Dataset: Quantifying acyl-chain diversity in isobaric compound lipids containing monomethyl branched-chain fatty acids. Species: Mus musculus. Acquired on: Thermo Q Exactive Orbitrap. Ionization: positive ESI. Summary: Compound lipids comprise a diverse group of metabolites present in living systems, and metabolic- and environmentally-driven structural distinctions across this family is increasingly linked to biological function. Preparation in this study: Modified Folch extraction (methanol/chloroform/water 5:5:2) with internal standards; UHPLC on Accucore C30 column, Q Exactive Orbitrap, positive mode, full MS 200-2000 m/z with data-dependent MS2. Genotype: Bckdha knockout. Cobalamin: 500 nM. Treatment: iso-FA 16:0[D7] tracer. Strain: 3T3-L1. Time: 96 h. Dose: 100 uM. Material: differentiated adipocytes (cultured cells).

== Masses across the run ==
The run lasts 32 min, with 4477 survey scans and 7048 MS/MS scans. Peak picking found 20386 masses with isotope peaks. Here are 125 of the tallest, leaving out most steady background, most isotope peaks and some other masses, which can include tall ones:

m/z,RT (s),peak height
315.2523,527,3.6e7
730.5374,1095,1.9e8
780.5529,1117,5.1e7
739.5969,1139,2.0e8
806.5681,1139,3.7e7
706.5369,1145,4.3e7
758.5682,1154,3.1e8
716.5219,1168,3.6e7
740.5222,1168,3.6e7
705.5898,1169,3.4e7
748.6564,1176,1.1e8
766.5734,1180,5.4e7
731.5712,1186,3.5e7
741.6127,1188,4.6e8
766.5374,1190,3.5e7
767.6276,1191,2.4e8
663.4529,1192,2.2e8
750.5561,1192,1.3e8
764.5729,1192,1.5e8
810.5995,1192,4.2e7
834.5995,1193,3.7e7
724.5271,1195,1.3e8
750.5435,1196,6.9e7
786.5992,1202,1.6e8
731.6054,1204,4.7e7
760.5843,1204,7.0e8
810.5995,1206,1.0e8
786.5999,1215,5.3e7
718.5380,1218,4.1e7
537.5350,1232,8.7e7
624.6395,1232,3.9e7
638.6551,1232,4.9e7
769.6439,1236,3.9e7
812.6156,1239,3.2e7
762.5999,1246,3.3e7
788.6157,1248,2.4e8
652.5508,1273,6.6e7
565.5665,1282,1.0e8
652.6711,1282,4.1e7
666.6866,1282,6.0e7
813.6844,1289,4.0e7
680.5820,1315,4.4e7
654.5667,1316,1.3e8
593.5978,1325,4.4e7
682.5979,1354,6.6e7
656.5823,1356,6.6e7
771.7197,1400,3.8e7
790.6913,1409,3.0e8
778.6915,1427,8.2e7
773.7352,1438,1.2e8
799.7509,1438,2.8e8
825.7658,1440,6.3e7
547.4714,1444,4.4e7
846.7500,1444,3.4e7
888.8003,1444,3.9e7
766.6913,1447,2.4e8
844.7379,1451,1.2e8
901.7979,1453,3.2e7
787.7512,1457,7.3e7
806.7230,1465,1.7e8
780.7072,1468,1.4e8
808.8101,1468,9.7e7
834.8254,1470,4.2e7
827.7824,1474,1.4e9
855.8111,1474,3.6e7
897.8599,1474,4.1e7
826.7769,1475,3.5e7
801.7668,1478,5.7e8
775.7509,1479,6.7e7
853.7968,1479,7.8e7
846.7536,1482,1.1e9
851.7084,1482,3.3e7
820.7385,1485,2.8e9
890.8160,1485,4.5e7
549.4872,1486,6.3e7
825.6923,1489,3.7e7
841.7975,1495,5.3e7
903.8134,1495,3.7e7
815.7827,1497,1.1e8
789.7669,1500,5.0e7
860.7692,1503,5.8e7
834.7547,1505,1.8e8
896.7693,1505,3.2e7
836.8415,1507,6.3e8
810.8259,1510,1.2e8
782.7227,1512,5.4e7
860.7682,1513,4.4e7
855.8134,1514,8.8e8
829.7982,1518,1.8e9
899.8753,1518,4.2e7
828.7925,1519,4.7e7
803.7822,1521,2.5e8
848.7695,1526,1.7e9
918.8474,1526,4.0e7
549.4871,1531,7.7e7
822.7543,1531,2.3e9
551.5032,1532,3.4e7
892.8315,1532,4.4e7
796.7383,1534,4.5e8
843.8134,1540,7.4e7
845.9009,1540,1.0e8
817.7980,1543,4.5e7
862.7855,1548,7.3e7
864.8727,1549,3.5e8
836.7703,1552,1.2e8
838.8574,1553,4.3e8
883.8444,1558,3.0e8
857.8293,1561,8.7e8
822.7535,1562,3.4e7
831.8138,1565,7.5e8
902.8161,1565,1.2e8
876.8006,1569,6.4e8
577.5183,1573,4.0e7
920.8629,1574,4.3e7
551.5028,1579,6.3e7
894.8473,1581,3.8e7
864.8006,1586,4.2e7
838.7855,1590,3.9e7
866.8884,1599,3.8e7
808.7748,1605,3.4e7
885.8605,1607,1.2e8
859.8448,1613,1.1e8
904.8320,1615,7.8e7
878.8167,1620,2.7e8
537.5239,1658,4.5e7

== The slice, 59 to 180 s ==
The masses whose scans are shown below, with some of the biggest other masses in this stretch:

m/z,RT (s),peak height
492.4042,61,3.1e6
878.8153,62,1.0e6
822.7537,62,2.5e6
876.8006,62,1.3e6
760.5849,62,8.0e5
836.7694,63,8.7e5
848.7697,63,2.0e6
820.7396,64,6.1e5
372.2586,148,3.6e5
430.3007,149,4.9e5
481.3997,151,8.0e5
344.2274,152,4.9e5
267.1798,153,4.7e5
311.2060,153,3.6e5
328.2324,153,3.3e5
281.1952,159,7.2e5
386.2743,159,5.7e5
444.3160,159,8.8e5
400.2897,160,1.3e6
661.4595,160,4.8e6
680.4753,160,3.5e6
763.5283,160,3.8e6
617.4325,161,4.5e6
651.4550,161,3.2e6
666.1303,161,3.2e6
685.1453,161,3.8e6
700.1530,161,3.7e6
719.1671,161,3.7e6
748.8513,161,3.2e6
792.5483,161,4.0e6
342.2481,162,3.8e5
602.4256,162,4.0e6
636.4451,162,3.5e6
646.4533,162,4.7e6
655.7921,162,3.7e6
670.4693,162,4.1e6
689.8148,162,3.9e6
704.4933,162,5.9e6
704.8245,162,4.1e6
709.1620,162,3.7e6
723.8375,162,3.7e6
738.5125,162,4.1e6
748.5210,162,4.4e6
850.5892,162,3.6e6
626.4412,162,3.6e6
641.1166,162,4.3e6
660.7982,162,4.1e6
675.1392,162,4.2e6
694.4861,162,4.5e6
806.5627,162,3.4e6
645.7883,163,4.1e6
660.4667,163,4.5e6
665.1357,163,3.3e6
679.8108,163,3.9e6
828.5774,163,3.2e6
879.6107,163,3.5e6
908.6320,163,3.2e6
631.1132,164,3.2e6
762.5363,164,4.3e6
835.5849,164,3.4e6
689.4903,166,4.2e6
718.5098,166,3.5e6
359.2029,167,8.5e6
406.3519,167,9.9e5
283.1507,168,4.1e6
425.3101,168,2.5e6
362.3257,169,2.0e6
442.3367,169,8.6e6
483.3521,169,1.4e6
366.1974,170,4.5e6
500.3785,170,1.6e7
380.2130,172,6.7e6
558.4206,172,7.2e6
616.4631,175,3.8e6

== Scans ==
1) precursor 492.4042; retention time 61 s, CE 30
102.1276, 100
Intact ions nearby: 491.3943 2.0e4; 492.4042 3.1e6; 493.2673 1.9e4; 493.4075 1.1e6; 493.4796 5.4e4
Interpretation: Ion formula probably C30H54NO4+. (p = 0.81)

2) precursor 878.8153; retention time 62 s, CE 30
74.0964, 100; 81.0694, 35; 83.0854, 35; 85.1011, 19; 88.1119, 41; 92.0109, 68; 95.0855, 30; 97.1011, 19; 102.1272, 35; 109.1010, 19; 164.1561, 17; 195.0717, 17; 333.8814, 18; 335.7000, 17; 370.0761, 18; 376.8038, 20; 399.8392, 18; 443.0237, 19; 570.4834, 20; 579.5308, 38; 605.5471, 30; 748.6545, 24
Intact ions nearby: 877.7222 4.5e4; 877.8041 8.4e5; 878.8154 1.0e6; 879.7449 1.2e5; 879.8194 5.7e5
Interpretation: Composition C55H108NO6+; not identified further. (p = 1.00). Class: Glycerolipids.
Peaks:
  81.0694 C6H9+
  83.0854 C6H11+
  85.1011 C6H13+
  95.0855 C7H11+
  97.1011 C7H13+
  109.1010 C8H13+
  605.5471 C39H73O4+
  748.6545 C47H88O6+•

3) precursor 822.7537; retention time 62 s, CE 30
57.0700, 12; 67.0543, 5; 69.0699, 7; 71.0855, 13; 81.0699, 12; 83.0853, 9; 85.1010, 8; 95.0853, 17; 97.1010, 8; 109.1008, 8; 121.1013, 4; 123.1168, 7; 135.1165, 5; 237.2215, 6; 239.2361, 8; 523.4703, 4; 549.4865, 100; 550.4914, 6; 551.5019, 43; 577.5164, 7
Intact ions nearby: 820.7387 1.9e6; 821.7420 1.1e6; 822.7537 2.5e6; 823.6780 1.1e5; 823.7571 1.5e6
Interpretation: triacylglycerol; TG 48:1; C51H96O6; [M+NH4]+.
Peaks:
  57.0700 C4H9+
  67.0543 C5H7+
  69.0699 C5H9+
  71.0855 C5H11+
  81.0699 C6H9+
  83.0853 C6H11+
  85.1010 C6H13+
  95.0853 C7H11+
  97.1010 C7H13+
  109.1008 C8H13+
  121.1013 C9H13+
  123.1168 C9H15+
  135.1165 C10H15+
  237.2215 C16H29O+
  239.2361 C16H31O+
  523.4703 C33H63O4+
  549.4865 C35H65O4+
  551.5019 C35H67O4+
  577.5164 C37H69O4+

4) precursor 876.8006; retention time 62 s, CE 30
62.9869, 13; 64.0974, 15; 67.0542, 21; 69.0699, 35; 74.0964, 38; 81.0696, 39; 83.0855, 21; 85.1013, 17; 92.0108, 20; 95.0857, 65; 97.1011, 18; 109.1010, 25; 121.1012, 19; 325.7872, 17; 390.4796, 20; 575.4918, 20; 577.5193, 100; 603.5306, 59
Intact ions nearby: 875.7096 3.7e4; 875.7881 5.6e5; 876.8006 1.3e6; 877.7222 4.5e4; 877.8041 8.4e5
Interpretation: Composition C55H106NO6+; not identified further. (p = 1.00). Class: Glycerolipids.
Peaks:
  67.0542 C5H7+
  69.0699 C5H9+
  81.0696 C6H9+
  83.0855 C6H11+
  85.1013 C6H13+
  95.0857 C7H11+
  97.1011 C7H13+
  109.1010 C8H13+
  121.1012 C9H13+
  575.4918 C36H65NO4+•
  577.5193 C37H69O4+

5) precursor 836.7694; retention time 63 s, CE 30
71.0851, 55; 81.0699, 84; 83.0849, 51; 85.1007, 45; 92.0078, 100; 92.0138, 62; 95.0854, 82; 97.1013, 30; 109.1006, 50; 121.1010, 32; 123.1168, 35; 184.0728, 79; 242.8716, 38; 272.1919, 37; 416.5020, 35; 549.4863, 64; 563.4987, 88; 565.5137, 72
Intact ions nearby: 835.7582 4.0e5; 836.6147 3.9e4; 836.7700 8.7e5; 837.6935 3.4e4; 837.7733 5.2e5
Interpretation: Level 3: TG 49:1 | C52H98O6 | [M+NH4]+.
Peaks:
  71.0851 C5H11+
  81.0699 C6H9+
  83.0849 C6H11+
  85.1007 C6H13+
  95.0854 C7H11+
  97.1013 C7H13+
  109.1006 C8H13+
  121.1010 C9H13+
  123.1168 C9H15+
  549.4863 C35H65O4+

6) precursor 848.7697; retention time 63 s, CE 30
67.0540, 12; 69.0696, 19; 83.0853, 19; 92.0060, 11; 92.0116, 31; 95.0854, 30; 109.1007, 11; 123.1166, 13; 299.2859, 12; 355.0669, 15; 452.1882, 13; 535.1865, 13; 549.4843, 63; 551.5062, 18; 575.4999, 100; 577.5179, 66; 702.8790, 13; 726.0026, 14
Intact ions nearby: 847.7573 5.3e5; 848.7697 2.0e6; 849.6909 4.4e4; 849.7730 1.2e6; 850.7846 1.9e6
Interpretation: [M+NH4]+ of TG 50:2, C53H98O6 (rule-based lipid annotation).
Peaks:
  67.0540 C5H7+
  69.0696 C5H9+
  83.0853 C6H11+
  95.0854 C7H11+
  109.1007 C8H13+
  123.1166 C9H15+
  549.4843 C35H65O4+
  575.4999 C37H67O4+
  577.5179 C37H69O4+

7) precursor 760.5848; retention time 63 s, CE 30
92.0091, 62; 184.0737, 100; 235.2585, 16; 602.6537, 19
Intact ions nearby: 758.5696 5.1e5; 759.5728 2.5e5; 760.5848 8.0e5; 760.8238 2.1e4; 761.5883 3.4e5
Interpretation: Ion C42H83NO8P+, likely [M+H]+ of C42H82NO8P; structure open. (p = 0.81). Class: Glycerophospholipids.
Peaks:
  184.0737 C5H15NO4P+

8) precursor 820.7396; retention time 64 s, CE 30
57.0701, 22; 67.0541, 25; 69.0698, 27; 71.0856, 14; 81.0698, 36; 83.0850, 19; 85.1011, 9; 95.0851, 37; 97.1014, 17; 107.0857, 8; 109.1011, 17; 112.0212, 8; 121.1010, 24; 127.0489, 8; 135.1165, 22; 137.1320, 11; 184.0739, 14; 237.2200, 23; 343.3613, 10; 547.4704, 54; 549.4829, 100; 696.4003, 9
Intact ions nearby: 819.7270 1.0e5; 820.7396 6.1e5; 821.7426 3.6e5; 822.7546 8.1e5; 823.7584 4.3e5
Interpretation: Level 3: TG 48:2 | C51H94O6 | [M+NH4]+.
Peaks:
  57.0701 C4H9+
  67.0541 C5H7+
  69.0698 C5H9+
  71.0856 C5H11+
  81.0698 C6H9+
  83.0850 C6H11+
  85.1011 C6H13+
  95.0851 C7H11+
  97.1014 C7H13+
  107.0857 C8H11+
  109.1011 C8H13+
  121.1010 C9H13+
  135.1165 C10H15+
  137.1320 C10H17+
  237.2200 C16H29O+
  547.4704 C35H63O4+

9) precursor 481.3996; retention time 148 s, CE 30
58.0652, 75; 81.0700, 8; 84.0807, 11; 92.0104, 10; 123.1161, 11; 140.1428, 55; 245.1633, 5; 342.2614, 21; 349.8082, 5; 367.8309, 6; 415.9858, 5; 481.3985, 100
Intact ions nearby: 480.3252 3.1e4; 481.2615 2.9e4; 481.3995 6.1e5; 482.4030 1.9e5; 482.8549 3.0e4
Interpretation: Putatively Bis(2,2,6,6-tetramethyl-4-piperidyl)sebacate (C28H52N2O4, [M+H]+): CC1(C)CC(OC(=O)CCCCCCCCC(=O)OC2CC(C)(C)NC(C)(C)C2)CC(C)(C)N1. Belongs to Fatty Acyls.
Peaks:
  58.0652 C3H8N+
  81.0700 C6H9+
  84.0807 C5H10N+ tetrahydropyridinium (piperidine type)
  123.1161 C9H15+
  140.1428 C9H18N+ (*C1CC(C)(C)NC(C)(C)C1)
  481.3985 C28H53N2O4+ precursor

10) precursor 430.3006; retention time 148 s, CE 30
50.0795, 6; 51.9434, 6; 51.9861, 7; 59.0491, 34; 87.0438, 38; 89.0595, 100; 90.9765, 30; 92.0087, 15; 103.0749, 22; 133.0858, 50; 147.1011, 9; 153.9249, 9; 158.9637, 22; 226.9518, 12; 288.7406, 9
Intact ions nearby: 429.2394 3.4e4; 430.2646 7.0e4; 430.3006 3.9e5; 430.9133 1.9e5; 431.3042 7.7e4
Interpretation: Ion C19H44NO9+, likely [M+NH4]+ of C19H40O9; structure open. (p = 0.94). Class: Organooxygen compounds.
Peaks:
  59.0491 C3H7O+
  87.0438 C4H7O2+
  89.0595 C4H9O2+
  103.0749 C5H11O2+
  133.0858 C6H13O3+
  147.1011 C7H15O3+

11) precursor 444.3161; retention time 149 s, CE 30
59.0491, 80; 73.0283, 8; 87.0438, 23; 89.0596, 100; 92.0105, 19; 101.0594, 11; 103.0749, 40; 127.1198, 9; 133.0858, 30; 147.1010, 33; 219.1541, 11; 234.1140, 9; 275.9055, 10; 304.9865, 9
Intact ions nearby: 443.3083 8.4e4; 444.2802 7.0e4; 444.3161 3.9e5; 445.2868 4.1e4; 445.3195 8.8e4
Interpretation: Ion C20H46NO9+, likely [M+NH4]+ of C20H42O9; structure open. (p = 0.96). Class: Organooxygen compounds.
Peaks:
  59.0491 C3H7O+
  73.0283 C3H5O2+
  87.0438 C4H7O2+
  89.0596 C4H9O2+
  101.0594 C5H9O2+
  103.0749 C5H11O2+
  133.0858 C6H13O3+
  147.1010 C7H15O3+

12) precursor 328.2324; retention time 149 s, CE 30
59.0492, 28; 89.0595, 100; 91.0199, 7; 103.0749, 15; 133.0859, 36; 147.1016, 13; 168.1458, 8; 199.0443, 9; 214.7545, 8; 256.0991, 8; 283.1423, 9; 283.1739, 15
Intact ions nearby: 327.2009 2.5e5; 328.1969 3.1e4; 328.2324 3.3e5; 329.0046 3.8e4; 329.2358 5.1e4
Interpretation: Tentatively COCCOCCOCCOCCOCCOCCOC (C14H30O7, [M+NH4]+). (p = 0.57). Class: Organooxygen compounds.
Peaks:
  59.0492 C3H7O+
  89.0595 C4H9O2+
  103.0749 C5H11O2+
  133.0859 C6H13O3+
  147.1016 C7H15O3+
  283.1739 C12H27O7+
Structure candidates for C14H30O7 [M+NH4]+, most likely first:
  COCCOCCOCCOCCOCCOCCOC (0.57)
  other (0.43)

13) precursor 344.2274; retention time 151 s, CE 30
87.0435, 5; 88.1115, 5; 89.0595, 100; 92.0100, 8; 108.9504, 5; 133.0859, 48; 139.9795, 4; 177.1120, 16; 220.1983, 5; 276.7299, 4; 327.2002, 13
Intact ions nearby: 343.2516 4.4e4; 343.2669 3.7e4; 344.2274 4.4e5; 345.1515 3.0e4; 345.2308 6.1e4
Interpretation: Best structure, with high confidence: heptaethylene glycol, OCCOCCOCCOCCOCCOCCOCCO (C14H30O8, [M+NH4]+). (p = 0.94). Class: Organooxygen compounds.
Peaks:
  87.0435 C4H7O2+
  89.0595 C4H9O2+ (*CCOCCO)
  133.0859 C6H13O3+ (*CCOCCOCCO)
  177.1120 C8H17O4+ (*CCOCCOCCOCCO)
  327.2002 C14H31O8+
Structure candidates for C14H30O8 [M+NH4]+, most likely first:
  heptaethylene glycol, OCCOCCOCCOCCOCCOCCOCCO (0.94)
  other (0.06)

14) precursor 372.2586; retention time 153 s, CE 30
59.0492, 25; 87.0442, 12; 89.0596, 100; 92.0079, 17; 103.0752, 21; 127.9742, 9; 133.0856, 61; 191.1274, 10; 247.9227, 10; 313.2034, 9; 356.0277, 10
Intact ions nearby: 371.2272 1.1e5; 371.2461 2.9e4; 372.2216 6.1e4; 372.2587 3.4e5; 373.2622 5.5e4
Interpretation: Ion C16H38NO8+, likely [M+NH4]+ of C16H34O8; structure open. (p = 0.95). Class: Organooxygen compounds.
Peaks:
  59.0492 C3H7O+
  87.0442 C4H7O2+
  89.0596 C4H9O2+
  103.0752 C5H11O2+
  133.0856 C6H13O3+
  191.1274 C9H19O4+
Structure candidates for C16H34O8 [M+NH4]+, most likely first:
  COCCOCCOCCOCCOCCOCCOCCOC (0.08)
  CC(O)COC(C)COCCOCCOCCOCCOCCO (in silico) (0.06)
  OCCCOCCOCCOCCOCCOCCOCCCO (0.04)
  other (0.82)

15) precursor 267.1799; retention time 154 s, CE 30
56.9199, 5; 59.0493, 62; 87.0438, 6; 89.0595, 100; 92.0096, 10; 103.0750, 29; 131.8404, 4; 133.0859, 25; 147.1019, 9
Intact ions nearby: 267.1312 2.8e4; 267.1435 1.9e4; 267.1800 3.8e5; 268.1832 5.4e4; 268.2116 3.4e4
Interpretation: Ion C12H27O6+, likely [M+H]+ of C12H26O6; structure open. (p = 0.99). Class: Organooxygen compounds.
Peaks:
  59.0493 C3H7O+
  87.0438 C4H7O2+
  89.0595 C4H9O2+
  103.0750 C5H11O2+
  133.0859 C6H13O3+
  147.1019 C7H15O3+
Structure candidates for C12H26O6 [M+H]+, most likely first:
  CC(O)COCCOCCOCCOCC(C)O (0.08)
  CC(CO)OCCOCCOCCOC(C)CO (0.05)
  OCCCOCCOCCOCCOCCCO (0.05)
  CC(CO)OCC(C)OCCOCCOCCO (in silico) (0.04)
  CC(O)COC(C)COCCOCCOCCO (in silico) (0.03)
  other (0.75)

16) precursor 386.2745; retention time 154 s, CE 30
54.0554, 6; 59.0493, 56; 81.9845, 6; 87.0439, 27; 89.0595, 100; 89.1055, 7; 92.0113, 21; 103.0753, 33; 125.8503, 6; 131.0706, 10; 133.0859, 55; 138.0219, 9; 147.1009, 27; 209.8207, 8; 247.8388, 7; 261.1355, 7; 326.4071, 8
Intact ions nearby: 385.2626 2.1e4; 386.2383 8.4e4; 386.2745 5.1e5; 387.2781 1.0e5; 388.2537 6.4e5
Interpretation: Ion C17H40NO8+, likely [M+NH4]+ of C17H36O8; structure open. (p = 0.95). Class: Organooxygen compounds.
Peaks:
  59.0493 C3H7O+
  87.0439 C4H7O2+
  89.0595 C4H9O2+
  103.0753 C5H11O2+
  131.0706 C6H11O3+
  133.0859 C6H13O3+
  147.1009 C7H15O3+

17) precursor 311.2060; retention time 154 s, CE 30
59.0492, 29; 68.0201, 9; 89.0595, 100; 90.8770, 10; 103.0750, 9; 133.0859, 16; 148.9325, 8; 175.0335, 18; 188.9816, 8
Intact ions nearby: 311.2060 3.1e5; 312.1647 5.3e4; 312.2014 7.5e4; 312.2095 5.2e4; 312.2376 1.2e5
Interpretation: Comes out with scan 12, and the two masses fit one molecule, C14H30O7, as [M+NH4]+ there and [M+H]+ here. The ion is then C14H31O7+.
Peaks:
  59.0492 C3H7O+
  89.0595 C4H9O2+
  103.0750 C5H11O2+
  133.0859 C6H13O3+
Structure candidates for C14H30O7 [M+H]+, most likely first:
  CC(O)COC(C)COCCOCCOCCOCCO (in silico) (0.08)
  CC(CO)OCC(C)OCCOCCOCCOCCO (in silico) (0.07)
  CC(O)COCCOCCOCCOCCOCC(C)O (in silico) (0.03)
  other (0.82)

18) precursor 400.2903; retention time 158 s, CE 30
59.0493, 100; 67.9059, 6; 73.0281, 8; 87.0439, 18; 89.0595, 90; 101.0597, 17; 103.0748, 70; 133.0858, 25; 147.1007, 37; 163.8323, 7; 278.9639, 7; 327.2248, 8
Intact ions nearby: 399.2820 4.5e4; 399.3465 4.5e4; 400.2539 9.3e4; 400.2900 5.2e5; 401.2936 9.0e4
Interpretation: Ion C18H42NO8+, likely [M+NH4]+ of C18H38O8; structure open. (p = 0.98). Class: Organooxygen compounds.
Peaks:
  59.0493 C3H7O+
  73.0281 C3H5O2+
  87.0439 C4H7O2+
  89.0595 C4H9O2+
  101.0597 C5H9O2+
  103.0748 C5H11O2+
  133.0858 C6H13O3+
  147.1007 C7H15O3+

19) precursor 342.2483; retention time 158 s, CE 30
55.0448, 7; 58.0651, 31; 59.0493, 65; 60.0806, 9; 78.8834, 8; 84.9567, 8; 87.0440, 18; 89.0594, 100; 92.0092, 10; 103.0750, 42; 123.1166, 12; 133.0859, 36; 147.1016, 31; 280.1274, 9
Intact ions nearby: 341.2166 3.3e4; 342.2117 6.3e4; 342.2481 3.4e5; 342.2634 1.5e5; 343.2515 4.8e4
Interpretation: Composition C15H36NO7+; not identified further. (p = 0.98). Class: Organooxygen compounds.
Peaks:
  59.0493 C3H7O+
  87.0440 C4H7O2+
  89.0594 C4H9O2+
  103.0750 C5H11O2+
  123.1166 C9H15+
  133.0859 C6H13O3+
  147.1016 C7H15O3+

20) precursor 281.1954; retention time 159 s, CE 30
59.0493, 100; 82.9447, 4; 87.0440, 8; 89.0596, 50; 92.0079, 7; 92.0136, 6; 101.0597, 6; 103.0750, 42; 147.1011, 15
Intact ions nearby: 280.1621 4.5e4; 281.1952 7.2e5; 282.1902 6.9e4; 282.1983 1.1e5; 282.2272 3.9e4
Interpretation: Ion C13H29O6+, likely [M+H]+ of C13H28O6; structure open. (p = 0.99). Class: Organooxygen compounds.
Peaks:
  59.0493 C3H7O+
  87.0440 C4H7O2+
  89.0596 C4H9O2+
  101.0597 C5H9O2+
  103.0750 C5H11O2+
  147.1011 C7H15O3+

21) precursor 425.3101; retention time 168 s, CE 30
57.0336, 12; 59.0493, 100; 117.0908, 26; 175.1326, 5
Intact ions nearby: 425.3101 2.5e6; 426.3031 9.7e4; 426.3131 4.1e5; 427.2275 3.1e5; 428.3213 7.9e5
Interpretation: PPG (7), C21H44O8, [M+H]+, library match (level 2). SMILES CC(O)COC(C)COC(C)COC(C)COC(C)COC(C)COC(C)CO. Class: Organic oxygen compounds / Organooxygen compounds.
Peaks:
  57.0336 C3H5O+
  59.0493 C3H7O+
  117.0908 C6H13O2+
  175.1326 C9H19O3+

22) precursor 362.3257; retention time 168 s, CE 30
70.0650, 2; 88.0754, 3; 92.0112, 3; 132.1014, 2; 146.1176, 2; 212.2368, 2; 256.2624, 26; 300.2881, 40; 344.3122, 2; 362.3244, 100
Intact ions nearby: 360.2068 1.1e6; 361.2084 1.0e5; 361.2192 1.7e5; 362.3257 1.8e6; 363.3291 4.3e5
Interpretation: Composition C20H44NO4+; not identified further. (p = 1.00). Class: Organonitrogen compounds.
Peaks:
  70.0650 C4H8N+
  88.0754 C4H10NO+
  132.1014 C6H14NO2+
  146.1176 C7H16NO2+
  212.2368 C14H30N+
  256.2624 C16H34NO+
  300.2881 C18H38NO2+
  362.3244 C20H44NO4+ precursor

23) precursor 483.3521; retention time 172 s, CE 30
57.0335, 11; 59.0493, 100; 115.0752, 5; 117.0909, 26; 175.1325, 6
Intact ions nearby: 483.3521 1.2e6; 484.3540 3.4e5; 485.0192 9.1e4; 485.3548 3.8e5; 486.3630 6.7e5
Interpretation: [M+H]+ of PPG (8) (C24H50O9); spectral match. CC(O)COC(C)COC(C)COC(C)COC(C)COC(C)COC(C)COC(C)CO. (Organic oxygen compounds > Organooxygen compounds).
Peaks:
  57.0335 C3H5O+
  59.0493 C3H7O+
  115.0752 C6H11O2+
  117.0909 C6H13O2+
  175.1325 C9H19O3+

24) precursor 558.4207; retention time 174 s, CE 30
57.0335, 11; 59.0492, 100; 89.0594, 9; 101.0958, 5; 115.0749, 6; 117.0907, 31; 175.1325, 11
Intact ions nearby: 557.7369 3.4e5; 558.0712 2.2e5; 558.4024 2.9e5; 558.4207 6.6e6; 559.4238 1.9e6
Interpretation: Best structure, with high confidence: PPG (9), CC(O)COC(C)COC(C)COC(C)COC(C)COC(C)COC(C)COC(C)COC(C)CO (C27H56O10, [M+NH4]+). (p = 0.95). Class: Organooxygen compounds.
Peaks:
  57.0335 C3H5O+
  59.0492 C3H7O+
  89.0594 C4H9O2+ (*COC(C)CO)
  101.0958 C6H13O+
  115.0749 C6H11O2+
  117.0907 C6H13O2+
  175.1325 C9H19O3+
Structure candidates for C27H56O10 [M+NH4]+, most likely first:
  PPG (9), CC(O)COC(C)COC(C)COC(C)COC(C)COC(C)COC(C)COC(C)COC(C)CO (0.95)
  other (0.05)

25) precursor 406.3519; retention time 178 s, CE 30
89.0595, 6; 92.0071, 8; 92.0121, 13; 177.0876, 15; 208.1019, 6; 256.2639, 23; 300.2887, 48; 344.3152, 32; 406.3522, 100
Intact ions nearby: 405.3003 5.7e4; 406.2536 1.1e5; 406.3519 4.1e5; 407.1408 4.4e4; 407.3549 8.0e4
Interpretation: Ion C22H48NO5+, likely [M+H]+ of C22H47NO5; structure open. (p = 0.80).
Peaks:
  256.2639 C16H34NO+
  300.2887 C18H38NO2+
  344.3152 C20H42NO3+
  406.3522 C22H48NO5+ precursor
Structure candidates for C22H47NO5 [M+H]+, most likely first:
  CCCCCCCCCCCCN(CCOCCO)CCOCCOCCO (0.48)
  other (0.52)

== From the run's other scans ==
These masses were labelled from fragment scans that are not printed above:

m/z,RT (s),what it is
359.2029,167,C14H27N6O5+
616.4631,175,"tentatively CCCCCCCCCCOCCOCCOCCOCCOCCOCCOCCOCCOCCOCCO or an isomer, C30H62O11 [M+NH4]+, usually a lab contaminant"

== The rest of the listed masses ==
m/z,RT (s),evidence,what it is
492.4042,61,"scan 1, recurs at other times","tentatively C30H54NO4+ (perhaps background, or a peak's tail)"
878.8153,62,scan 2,C55H108NO6+
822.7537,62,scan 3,"TG 48:1, C51H96O6 [M+NH4]+"
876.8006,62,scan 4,C55H106NO6+
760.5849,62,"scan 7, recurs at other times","probably C42H82NO8P [M+H]+ (perhaps background, or a peak's tail)"
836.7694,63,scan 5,"TG 49:1, C52H98O6 [M+NH4]+"
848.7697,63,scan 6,"TG 50:2, C53H98O6 [M+NH4]+"
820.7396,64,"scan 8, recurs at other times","TG 48:2, C51H94O6 [M+NH4]+ (perhaps background, or a peak's tail)"
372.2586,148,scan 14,probably C16H34O8 [M+NH4]+
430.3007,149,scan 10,probably C19H40O9 [M+NH4]+
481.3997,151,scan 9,"putatively Bis(2,2,6,6-tetramethyl-4-piperidyl)sebacate, C28H52N2O4 [M+H]+, usually a lab contaminant"
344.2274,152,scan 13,"heptaethylene glycol, C14H30O8 [M+NH4]+, usually a lab contaminant"
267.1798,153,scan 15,probably C12H26O6 [M+H]+
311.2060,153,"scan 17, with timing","probably [M+H]+ of the molecule that gives 328.2324 (tentatively COCCOCCOCCOCCOCCOCCOC), usually a lab contaminant"
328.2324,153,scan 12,"tentatively COCCOCCOCCOCCOCCOCCOC, C14H30O7 [M+NH4]+, usually a lab contaminant"
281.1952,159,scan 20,probably C13H28O6 [M+H]+
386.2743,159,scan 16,probably C17H36O8 [M+NH4]+
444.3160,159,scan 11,probably C20H42O9 [M+NH4]+
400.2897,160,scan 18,probably C18H38O8 [M+NH4]+
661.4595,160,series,"probably a PEG-type polymer or detergent, in a series with steps of C2H4O"
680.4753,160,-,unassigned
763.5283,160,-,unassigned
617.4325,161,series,"probably a PEG-type polymer or detergent, in a series with steps of C2H4O"
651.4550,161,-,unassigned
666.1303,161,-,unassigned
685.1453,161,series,"probably a PEG-type polymer or detergent, in a series with steps of C2H4O"
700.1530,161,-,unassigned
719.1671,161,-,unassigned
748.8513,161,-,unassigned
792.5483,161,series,"probably a PEG-type polymer or detergent, in a series with steps of C2H4O"
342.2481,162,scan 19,C15H36NO7+
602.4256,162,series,"probably a PEG-type polymer or detergent, in a series with steps of C2H4O"
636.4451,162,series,"probably a PEG-type polymer or detergent, in a series with steps of C2H4O"
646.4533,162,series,"probably a PEG-type polymer or detergent, in a series with steps of C2H4O"
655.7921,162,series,"probably a PEG-type polymer or detergent, in a series with steps of C2H4O"
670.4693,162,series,"probably a PEG-type polymer or detergent, in a series with steps of C2H4O"
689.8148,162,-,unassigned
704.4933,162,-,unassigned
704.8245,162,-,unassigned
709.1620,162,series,"probably a PEG-type polymer or detergent, in a series with steps of C2H4O"
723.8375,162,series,"probably a PEG-type polymer or detergent, in a series with steps of C2H4O"
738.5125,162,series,"probably a PEG-type polymer or detergent, in a series with steps of C2H4O"
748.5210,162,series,"probably a PEG-type polymer or detergent, in a series with steps of C2H4O"
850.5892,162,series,"probably a PEG-type polymer or detergent, in a series with steps of C2H4O"
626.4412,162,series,"probably a PEG-type polymer or detergent, in a series with steps of C2H4O"
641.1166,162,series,"probably a PEG-type polymer or detergent, in a series with steps of C2H4O"
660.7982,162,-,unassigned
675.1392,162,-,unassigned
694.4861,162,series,"probably a PEG-type polymer or detergent, in a series with steps of C2H4O"
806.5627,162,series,"probably a PEG-type polymer or detergent, in a series with steps of C2H4O"
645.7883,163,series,"probably a PEG-type polymer or detergent, in a series with steps of C2H4O"
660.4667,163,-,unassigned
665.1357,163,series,"probably a PEG-type polymer or detergent, in a series with steps of C2H4O"
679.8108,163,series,"probably a PEG-type polymer or detergent, in a series with steps of C2H4O"
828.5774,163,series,"probably a PEG-type polymer or detergent, in a series with steps of C2H4O"
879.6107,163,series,"probably a PEG-type polymer or detergent, in a series with steps of C2H4O"
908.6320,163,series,"probably a PEG-type polymer or detergent, in a series with steps of C2H4O"
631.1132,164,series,"probably a PEG-type polymer or detergent, in a series with steps of C2H4O"
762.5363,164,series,"probably a PEG-type polymer or detergent, in a series with steps of C2H4O"
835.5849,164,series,"probably a PEG-type polymer or detergent, in a series with steps of C2H4O"
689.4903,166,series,"probably a PEG-type polymer or detergent, in a series with steps of C2H4O"
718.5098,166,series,"probably a PEG-type polymer or detergent, in a series with steps of C2H4O"
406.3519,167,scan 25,probably C22H47NO5 [M+H]+
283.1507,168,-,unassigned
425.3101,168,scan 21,"putatively PPG (7), C21H44O8 [M+H]+, usually a lab contaminant"
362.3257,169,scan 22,C20H44NO4+
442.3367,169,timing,"probably [M+NH4]+ of the molecule that gives 425.3101 (putatively PPG (7)), usually a lab contaminant"
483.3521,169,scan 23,"putatively PPG (8), C24H50O9 [M+H]+, usually a lab contaminant"
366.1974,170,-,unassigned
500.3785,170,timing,"probably [M+NH4]+ of the molecule that gives 483.3521 (putatively PPG (8)), usually a lab contaminant"
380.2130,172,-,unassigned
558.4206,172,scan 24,"PPG (9), C27H56O10 [M+NH4]+, usually a lab contaminant"

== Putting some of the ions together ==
- At 153 s, 2 masses probably come from one molecule, tentatively COCCOCCOCCOCCOCCOCCOC (C14H30O7), usually a lab contaminant: 328.2324 [M+NH4]+ and 311.2060 [M+H]+.
- At 168 s, 2 masses probably come from one molecule, putatively PPG (7) (C21H44O8), usually a lab contaminant: 425.3101 [M+H]+ and 442.3367 [M+NH4]+.
- At 169 s, 2 masses probably come from one molecule, putatively PPG (8) (C24H50O9), usually a lab contaminant: 483.3521 [M+H]+ and 500.3785 [M+NH4]+.